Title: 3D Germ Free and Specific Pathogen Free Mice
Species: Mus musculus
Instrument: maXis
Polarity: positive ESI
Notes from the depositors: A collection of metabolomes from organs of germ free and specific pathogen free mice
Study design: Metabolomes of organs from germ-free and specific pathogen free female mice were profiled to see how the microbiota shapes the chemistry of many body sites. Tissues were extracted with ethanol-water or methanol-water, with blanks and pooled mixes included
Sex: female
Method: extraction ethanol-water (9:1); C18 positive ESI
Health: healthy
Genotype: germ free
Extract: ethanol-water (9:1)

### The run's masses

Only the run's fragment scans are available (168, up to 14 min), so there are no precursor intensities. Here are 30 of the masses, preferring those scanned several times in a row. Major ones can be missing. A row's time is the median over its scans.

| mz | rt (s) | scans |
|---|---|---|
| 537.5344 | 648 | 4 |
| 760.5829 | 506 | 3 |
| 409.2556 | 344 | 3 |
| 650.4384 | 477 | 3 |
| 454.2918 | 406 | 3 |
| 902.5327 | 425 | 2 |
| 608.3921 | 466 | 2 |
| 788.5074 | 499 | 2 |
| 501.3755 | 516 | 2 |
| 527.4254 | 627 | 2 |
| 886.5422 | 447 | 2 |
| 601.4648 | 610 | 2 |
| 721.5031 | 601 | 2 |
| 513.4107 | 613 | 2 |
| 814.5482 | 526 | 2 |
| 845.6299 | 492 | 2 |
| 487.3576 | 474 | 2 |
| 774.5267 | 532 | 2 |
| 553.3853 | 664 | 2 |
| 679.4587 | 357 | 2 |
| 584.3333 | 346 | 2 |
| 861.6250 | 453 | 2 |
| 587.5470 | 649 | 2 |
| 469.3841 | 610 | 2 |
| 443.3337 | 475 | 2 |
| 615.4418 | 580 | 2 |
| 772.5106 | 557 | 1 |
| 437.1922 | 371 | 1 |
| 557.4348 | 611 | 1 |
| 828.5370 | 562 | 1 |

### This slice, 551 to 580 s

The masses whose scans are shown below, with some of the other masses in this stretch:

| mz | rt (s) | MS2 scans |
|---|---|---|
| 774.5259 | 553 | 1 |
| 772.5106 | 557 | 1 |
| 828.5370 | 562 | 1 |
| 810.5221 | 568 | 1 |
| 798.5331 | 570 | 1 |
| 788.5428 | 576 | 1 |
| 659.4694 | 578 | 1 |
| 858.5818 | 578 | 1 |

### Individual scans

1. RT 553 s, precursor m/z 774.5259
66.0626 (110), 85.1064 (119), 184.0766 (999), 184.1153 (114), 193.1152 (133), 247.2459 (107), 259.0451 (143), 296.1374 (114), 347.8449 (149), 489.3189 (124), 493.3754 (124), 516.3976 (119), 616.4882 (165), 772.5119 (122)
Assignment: Probably PS 35:2, C41H76NO10P, as [M+H]+.
Annotated peaks:
- 489.3189: C22H50O9P+
- 616.4882: C38H67NO3P+

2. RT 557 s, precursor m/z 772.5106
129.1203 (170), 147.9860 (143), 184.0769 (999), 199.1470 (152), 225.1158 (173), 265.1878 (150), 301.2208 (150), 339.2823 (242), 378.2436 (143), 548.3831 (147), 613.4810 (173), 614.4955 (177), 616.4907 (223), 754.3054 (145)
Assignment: Tentative composition C41H75NO10P+.

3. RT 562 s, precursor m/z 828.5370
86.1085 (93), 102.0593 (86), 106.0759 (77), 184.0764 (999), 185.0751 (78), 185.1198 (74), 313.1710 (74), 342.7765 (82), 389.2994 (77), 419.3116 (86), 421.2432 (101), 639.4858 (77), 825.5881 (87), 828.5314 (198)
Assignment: Tentative composition C44H79NO11P+. Likely class: Glycerophospholipids.

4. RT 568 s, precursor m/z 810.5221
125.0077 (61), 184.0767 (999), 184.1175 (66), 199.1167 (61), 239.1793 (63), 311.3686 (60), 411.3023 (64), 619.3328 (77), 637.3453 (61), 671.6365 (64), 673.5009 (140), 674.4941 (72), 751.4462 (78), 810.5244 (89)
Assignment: Tentative composition C44H77NO10P+. A better scan would help confirm this.
Annotated peaks:
- 239.1793: C18H23+
- 311.3686: C22H47+
- 810.5244: precursor

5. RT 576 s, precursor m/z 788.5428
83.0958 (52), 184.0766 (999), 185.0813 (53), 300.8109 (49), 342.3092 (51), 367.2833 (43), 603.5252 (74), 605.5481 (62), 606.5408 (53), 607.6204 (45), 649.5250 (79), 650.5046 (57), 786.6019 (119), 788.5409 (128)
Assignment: Tentatively the lipid PS 36:2 (C42H78NO10P, [M+H]+).
Annotated peaks:
- 367.2833: C22H39O4+
- 605.5481: C39H73O4+
- 788.5409: precursor

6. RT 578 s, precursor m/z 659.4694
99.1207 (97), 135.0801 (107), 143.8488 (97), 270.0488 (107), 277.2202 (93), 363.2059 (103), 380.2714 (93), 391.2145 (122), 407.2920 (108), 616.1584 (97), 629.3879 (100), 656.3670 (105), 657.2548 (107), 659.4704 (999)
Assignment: Tentative composition C34H68NaO10+. This ion alone may not settle the call.

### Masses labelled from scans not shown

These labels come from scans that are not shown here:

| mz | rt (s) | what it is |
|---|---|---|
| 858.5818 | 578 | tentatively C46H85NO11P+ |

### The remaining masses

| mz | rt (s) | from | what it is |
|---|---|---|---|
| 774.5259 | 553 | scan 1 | likely PS 35:2, C41H76NO10P [M+H]+ |
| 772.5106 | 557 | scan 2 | tentatively C41H75NO10P+ |
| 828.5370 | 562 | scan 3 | tentatively C44H79NO11P+ |
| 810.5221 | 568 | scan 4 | tentatively C44H77NO10P+ |
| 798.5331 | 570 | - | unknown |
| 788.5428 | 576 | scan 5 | tentatively PS 36:2, C42H78NO10P [M+H]+ |
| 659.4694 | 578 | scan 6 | tentatively C34H68NaO10+ |